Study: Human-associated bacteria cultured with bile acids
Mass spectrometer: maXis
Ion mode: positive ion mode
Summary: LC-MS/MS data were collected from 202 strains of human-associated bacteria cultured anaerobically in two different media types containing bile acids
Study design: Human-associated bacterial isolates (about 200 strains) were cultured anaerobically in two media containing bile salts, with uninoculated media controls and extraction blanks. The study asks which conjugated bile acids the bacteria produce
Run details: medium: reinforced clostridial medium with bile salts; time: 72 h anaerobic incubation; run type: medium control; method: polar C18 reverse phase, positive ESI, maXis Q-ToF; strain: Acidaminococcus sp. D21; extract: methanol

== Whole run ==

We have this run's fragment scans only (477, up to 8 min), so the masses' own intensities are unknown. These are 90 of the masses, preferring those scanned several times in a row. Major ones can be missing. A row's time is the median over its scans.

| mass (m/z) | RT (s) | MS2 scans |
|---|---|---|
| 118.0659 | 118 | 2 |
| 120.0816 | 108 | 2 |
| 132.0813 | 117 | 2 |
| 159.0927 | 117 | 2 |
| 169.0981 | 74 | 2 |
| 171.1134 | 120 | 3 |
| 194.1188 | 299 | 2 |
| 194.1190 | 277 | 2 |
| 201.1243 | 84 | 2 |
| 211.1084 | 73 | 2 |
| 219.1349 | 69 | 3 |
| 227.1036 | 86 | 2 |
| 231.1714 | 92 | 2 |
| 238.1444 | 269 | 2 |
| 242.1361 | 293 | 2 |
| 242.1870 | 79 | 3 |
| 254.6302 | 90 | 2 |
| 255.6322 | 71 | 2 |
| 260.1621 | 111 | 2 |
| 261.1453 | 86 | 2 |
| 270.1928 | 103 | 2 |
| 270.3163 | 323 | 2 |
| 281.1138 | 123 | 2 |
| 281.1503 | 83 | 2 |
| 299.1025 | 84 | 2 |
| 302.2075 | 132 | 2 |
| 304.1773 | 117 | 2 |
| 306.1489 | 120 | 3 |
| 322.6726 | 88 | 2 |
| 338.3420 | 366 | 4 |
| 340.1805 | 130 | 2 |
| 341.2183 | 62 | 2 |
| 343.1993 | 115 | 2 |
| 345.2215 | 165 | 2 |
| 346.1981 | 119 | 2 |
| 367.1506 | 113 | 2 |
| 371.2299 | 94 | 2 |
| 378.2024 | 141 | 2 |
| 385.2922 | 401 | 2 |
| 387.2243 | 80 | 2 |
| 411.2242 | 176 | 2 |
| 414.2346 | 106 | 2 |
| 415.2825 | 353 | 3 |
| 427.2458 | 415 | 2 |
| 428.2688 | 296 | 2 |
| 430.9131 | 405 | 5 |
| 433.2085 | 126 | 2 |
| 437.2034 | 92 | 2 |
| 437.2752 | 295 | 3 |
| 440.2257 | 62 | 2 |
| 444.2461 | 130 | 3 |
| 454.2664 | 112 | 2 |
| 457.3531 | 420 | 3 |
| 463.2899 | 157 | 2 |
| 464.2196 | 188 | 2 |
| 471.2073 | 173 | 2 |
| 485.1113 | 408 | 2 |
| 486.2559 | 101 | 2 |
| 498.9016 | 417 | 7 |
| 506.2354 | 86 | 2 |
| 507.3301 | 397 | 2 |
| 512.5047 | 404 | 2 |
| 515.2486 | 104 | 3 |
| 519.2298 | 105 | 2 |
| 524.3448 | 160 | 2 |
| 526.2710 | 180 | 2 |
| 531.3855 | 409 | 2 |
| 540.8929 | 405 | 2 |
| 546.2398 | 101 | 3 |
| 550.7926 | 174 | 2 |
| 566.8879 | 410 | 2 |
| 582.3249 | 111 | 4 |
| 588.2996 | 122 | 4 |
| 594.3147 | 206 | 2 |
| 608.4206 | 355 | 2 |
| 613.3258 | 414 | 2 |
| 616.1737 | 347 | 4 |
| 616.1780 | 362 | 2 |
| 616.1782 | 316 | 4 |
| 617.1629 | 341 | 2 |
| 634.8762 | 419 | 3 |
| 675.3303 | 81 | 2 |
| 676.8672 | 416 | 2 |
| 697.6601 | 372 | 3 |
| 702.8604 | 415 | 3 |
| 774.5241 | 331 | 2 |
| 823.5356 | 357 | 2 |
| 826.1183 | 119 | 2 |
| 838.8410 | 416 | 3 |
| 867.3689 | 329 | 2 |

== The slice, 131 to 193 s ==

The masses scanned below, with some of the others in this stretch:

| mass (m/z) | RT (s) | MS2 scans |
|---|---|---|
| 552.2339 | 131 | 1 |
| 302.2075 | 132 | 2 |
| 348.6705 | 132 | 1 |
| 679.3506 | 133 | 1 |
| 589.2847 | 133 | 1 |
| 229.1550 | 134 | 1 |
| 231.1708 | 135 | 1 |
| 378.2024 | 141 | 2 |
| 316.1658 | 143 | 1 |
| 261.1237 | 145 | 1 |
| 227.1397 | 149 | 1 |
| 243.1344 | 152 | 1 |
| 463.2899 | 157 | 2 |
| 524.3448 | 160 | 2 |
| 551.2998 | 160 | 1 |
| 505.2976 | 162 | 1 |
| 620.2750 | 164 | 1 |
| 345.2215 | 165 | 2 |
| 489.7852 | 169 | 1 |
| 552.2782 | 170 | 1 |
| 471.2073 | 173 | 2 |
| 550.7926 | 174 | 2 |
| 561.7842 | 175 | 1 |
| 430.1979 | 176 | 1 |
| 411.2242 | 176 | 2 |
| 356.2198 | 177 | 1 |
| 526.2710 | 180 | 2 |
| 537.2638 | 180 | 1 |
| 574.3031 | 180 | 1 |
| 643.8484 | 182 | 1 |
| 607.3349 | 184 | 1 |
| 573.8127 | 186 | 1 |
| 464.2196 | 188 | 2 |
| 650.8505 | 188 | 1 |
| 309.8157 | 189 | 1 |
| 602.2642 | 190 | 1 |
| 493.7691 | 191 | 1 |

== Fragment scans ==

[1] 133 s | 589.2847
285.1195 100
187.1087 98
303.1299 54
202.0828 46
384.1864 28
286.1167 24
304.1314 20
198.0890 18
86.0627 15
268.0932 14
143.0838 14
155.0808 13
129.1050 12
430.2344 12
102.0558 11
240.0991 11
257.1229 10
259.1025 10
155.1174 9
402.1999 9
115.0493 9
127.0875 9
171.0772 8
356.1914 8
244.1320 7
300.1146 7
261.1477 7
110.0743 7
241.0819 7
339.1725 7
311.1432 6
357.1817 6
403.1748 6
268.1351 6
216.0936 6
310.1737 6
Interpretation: Fragments with one fitting formula: 171.0772 C7H11N2O3+, 127.0875 C6H11N2O+, 102.0558 C4H8NO2+.

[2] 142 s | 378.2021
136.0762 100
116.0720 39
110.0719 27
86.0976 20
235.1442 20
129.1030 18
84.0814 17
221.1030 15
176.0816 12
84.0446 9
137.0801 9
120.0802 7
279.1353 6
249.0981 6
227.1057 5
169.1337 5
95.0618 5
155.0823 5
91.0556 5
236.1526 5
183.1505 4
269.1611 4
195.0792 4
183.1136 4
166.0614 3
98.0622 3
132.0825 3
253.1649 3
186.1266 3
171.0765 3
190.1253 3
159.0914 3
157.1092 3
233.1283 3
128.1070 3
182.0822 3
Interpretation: Tentatively Tyr-Val-Pro, CC(C)C(NC(=O)C(N)Cc1ccc(O)cc1)C(=O)N1CCCC1C(=O)O or a related isomer (C19H27N3O5, [M+H]+).
Fragment ions: m/z 279.1353 C14H19N2O4+ loss of C5H9NO; m/z 235.1442 C13H19N2O2+; m/z 183.1505 C10H19N2O+; m/z 169.1337 C9H17N2O+; m/z 155.0823 C7H11N2O2+; m/z 136.0762 C8H10NO+; m/z 129.1030 C6H13N2O+; m/z 116.0720 C5H10NO2+; m/z 110.0719 C5H8N3+; m/z 95.0618 C5H7N2+; m/z 91.0556 C7H7+; m/z 86.0976 C5H12N+; m/z 84.0814 C5H10N+; m/z 84.0446 C4H6NO+

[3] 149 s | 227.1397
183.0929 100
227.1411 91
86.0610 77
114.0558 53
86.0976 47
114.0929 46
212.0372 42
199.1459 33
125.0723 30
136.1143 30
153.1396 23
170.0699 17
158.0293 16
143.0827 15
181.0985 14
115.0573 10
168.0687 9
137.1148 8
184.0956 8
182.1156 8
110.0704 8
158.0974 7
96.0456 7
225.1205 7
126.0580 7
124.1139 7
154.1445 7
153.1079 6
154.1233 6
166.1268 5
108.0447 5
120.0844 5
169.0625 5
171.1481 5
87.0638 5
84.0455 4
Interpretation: Composition C11H19N2O3+; not identified further.
Fragment ions: m/z 227.1411 precursor; m/z 199.1459 C10H19N2O2+ loss of CO; m/z 181.0985 C9H13N2O2+ loss of C2H6O; m/z 170.0699 C7H10N2O3+•; m/z 169.0625 C7H9N2O3+ loss of C4H10; m/z 154.1233 C9H16NO+ loss of C2H3NO2; m/z 153.1396 C9H17N2+ loss of C2H2O3; m/z 143.0827 C6H11N2O2+ loss of C5H8O; m/z 125.0723 C6H9N2O+; m/z 114.0929 C6H12NO+; m/z 114.0558 C5H8NO2+; m/z 108.0447 C6H6NO+; m/z 96.0456 C5H6NO+; m/z 86.0976 C5H12N+; m/z 86.0610 C4H8NO+; m/z 84.0455 C4H6NO+

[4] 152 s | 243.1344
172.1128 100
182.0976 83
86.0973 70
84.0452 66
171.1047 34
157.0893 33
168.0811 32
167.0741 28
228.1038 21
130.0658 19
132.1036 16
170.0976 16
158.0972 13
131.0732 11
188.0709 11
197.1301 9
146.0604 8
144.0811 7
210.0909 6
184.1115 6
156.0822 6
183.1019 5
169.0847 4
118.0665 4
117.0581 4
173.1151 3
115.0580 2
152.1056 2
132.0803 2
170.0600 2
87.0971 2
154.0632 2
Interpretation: Composition C11H19N2O4+; not identified further. A better scan would help confirm this. Much of the strong signal is not assigned to this ion.

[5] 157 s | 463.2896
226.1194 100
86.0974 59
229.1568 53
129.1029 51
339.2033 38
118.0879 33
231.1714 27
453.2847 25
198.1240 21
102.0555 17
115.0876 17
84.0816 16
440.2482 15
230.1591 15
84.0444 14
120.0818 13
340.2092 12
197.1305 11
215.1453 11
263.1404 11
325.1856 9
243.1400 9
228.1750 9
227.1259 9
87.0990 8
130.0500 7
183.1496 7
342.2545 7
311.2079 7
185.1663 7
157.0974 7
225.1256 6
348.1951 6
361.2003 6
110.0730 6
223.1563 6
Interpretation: Fragments with one fitting formula: 130.0500 C5H8NO3+, 120.0818 C8H10N+, 115.0876 C5H11N2O+, 102.0555 C4H8NO2+, 86.0974 C5H12N+, 84.0816 C5H10N+, 84.0444 C4H6NO+.

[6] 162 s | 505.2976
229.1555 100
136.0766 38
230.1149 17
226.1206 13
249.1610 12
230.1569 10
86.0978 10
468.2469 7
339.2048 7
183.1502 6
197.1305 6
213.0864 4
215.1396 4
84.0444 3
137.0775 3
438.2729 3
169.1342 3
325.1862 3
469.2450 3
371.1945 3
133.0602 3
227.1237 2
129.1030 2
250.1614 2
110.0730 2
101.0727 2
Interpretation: Fragments with one fitting formula: 136.0766 C8H10NO+, 86.0978 C5H12N+.

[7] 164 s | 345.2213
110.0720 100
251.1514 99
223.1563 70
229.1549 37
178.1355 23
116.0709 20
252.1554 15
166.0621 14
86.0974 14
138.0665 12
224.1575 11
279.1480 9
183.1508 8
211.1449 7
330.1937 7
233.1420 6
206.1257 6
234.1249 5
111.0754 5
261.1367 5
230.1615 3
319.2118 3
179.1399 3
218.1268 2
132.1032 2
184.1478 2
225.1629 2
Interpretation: Probably not a sample metabolite as such: magnesium adduct ion, MgC13H34N2O5Na+.

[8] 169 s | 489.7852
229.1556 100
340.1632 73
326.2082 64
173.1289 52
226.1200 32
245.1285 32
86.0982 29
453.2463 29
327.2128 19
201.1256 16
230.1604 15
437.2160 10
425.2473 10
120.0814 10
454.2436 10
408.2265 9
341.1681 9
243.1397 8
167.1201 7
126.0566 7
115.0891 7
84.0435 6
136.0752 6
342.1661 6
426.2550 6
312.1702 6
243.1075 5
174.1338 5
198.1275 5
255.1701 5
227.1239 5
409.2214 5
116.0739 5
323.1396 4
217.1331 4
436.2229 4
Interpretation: Fragments with one fitting formula: 126.0566 C6H8NO2+, 120.0814 C8H10N+.

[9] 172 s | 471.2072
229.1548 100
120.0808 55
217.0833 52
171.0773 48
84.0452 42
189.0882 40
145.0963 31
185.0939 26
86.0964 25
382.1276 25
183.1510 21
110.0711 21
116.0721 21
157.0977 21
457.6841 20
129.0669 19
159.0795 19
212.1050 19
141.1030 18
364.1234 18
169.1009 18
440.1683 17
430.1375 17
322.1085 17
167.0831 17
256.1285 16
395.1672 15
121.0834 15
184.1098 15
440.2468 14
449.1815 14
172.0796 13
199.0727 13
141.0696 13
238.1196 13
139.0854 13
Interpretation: Mass differences fit CH5N to 440.1683. Fragments with one fitting formula: 171.0773 C7H11N2O3+, 120.0808 C8H10N+, 116.0721 C5H10NO2+, 110.0711 C5H8N3+, 86.0964 C5H12N+, 84.0452 C4H6NO+.

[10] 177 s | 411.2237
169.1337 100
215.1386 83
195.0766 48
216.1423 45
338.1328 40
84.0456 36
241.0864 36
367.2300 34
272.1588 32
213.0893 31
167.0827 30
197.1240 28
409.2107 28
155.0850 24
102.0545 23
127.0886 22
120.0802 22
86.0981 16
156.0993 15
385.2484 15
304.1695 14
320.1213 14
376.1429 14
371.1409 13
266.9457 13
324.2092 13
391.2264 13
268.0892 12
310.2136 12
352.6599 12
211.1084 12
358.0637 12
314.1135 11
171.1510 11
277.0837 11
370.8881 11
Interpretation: Best ion formula, uncertain: C19H31N4O6+. A better scan would help confirm this.

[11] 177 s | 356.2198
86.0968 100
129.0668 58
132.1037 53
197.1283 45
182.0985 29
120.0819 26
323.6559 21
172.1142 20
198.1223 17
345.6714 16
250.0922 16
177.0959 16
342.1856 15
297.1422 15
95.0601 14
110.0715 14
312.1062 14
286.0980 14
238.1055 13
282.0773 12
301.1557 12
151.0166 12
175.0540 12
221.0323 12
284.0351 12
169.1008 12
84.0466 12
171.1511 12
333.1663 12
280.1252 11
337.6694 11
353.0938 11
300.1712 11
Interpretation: Best ion formula, uncertain: C17H30N3O5+. A better scan would help confirm this.

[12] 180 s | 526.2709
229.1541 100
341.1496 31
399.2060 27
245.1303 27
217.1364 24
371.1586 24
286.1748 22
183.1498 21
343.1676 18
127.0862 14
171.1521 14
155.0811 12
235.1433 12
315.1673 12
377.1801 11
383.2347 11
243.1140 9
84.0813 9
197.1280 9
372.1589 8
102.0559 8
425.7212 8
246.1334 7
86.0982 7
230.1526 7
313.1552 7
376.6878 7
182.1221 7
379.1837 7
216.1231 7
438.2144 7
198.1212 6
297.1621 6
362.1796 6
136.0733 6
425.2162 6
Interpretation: Fragments with one fitting formula: 102.0559 C4H8NO2+, 84.0813 C5H10N+.

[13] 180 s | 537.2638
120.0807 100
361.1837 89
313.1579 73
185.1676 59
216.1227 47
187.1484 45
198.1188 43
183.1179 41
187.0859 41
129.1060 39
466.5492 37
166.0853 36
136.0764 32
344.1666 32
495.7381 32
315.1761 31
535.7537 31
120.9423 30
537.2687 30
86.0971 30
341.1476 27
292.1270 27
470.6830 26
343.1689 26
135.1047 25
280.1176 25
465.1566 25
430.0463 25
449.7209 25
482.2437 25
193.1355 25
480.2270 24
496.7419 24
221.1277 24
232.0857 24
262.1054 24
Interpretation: Fragments with one fitting formula: 120.0807 C8H10N+, 86.0971 C5H12N+.

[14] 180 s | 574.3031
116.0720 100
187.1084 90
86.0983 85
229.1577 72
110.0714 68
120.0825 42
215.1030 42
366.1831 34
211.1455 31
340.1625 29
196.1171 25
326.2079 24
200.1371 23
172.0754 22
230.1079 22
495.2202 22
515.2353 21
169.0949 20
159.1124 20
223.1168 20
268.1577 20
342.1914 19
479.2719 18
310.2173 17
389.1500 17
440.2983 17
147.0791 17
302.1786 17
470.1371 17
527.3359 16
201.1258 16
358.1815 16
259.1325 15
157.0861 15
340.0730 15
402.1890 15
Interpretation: Fragments with one fitting formula: 116.0720 C5H10NO2+, 110.0714 C5H8N3+.

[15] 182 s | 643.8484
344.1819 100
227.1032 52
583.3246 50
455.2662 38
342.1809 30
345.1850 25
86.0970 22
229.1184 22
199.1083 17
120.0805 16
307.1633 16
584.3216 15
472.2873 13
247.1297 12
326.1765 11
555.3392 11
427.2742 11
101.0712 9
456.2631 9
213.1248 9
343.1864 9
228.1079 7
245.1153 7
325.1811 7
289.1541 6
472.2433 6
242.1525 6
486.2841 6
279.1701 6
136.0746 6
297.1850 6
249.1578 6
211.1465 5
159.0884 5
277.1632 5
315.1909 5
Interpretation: Fragments with one fitting formula: 120.0805 C8H10N+, 101.0712 C4H9N2O+, 86.0970 C5H12N+.

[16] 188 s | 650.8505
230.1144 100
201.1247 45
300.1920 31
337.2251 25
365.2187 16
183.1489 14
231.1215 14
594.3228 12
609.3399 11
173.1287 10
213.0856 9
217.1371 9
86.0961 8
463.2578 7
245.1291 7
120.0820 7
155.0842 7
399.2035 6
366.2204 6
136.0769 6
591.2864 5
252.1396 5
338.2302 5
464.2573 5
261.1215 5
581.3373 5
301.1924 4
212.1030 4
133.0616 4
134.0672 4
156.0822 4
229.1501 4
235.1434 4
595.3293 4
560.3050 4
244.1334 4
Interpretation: Fragments with one fitting formula: 136.0769 C8H10NO+, 120.0820 C8H10N+, 86.0961 C5H12N+.

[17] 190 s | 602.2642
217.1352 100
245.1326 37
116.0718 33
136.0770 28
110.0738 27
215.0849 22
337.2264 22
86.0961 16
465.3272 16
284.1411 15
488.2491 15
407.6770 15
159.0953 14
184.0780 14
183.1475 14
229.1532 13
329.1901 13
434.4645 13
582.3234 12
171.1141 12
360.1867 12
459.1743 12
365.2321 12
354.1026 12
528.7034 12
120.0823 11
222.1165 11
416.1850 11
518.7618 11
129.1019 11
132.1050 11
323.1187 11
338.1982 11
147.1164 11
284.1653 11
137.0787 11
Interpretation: Ion C29H40N5O7S+, likely [M+H]+ of C29H39N5O7S; structure open. A better scan would help confirm this.
Fragment ions: m/z 337.2264 C17H29N4O3+; m/z 222.1165 C9H20NO3S+; m/z 217.1352 C13H17N2O+; m/z 184.0780 C7H12N4S+•; m/z 171.1141 C8H15N2O2+; m/z 159.0953 C7H15N2S+; m/z 136.0770 C8H10NO+; m/z 120.0823 C8H10N+; m/z 116.0718 C5H10NO2+; m/z 86.0961 C5H12N+
Chance of each structure for C29H39N5O7S [M+H]+: CSCCC(NC(=O)C1CCC(=O)N1)C(=O)N1CCCC1C(=O)NC(Cc1ccccc1)C(=O)N1CCCC1C(=O)O (in silico) 0.20; none of these 0.80

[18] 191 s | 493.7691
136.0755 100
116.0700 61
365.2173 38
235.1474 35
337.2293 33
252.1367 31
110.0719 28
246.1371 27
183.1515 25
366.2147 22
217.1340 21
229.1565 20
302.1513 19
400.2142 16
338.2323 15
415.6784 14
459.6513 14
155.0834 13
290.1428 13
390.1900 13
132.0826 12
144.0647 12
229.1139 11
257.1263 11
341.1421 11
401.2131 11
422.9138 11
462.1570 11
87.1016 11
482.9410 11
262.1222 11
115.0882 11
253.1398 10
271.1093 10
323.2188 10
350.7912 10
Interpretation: Fragments with one fitting formula: 115.0882 C5H11N2O+.

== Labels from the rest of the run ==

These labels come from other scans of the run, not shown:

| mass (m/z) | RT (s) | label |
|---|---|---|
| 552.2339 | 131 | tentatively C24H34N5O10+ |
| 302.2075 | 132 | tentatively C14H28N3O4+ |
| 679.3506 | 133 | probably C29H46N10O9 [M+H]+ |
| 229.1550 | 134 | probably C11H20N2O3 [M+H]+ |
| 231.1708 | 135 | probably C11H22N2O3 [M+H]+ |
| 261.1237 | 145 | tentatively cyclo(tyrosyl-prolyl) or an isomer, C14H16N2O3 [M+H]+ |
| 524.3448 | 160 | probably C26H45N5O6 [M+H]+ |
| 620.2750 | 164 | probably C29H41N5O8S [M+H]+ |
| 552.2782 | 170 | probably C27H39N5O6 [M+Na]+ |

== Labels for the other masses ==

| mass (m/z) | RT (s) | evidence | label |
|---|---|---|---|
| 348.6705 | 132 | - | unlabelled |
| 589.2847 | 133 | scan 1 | unlabelled |
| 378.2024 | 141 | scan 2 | tentatively Tyr-Val-Pro or an isomer, C19H27N3O5 [M+H]+ |
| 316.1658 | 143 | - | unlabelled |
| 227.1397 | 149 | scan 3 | C11H19N2O3+ |
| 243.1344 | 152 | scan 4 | probably C11H19N2O4+ (the spectrum may be mixed) |
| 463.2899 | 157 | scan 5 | unlabelled |
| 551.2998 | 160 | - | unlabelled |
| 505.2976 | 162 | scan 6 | unlabelled |
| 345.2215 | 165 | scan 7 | probably a magnesium adduct ion |
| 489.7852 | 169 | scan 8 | unlabelled |
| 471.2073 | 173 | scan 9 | unlabelled |
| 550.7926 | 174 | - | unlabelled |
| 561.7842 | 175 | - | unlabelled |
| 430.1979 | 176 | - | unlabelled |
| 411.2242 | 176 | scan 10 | tentatively C19H31N4O6+ |
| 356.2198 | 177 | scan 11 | tentatively C17H30N3O5+ |
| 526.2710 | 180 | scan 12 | unlabelled |
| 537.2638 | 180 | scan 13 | unlabelled |
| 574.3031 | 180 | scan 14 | unlabelled |
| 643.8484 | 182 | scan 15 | unlabelled |
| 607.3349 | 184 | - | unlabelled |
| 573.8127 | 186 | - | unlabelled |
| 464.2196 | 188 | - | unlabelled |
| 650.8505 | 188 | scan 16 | unlabelled |
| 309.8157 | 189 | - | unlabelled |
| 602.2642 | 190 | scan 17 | probably C29H39N5O7S [M+H]+ |
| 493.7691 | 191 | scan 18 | unlabelled |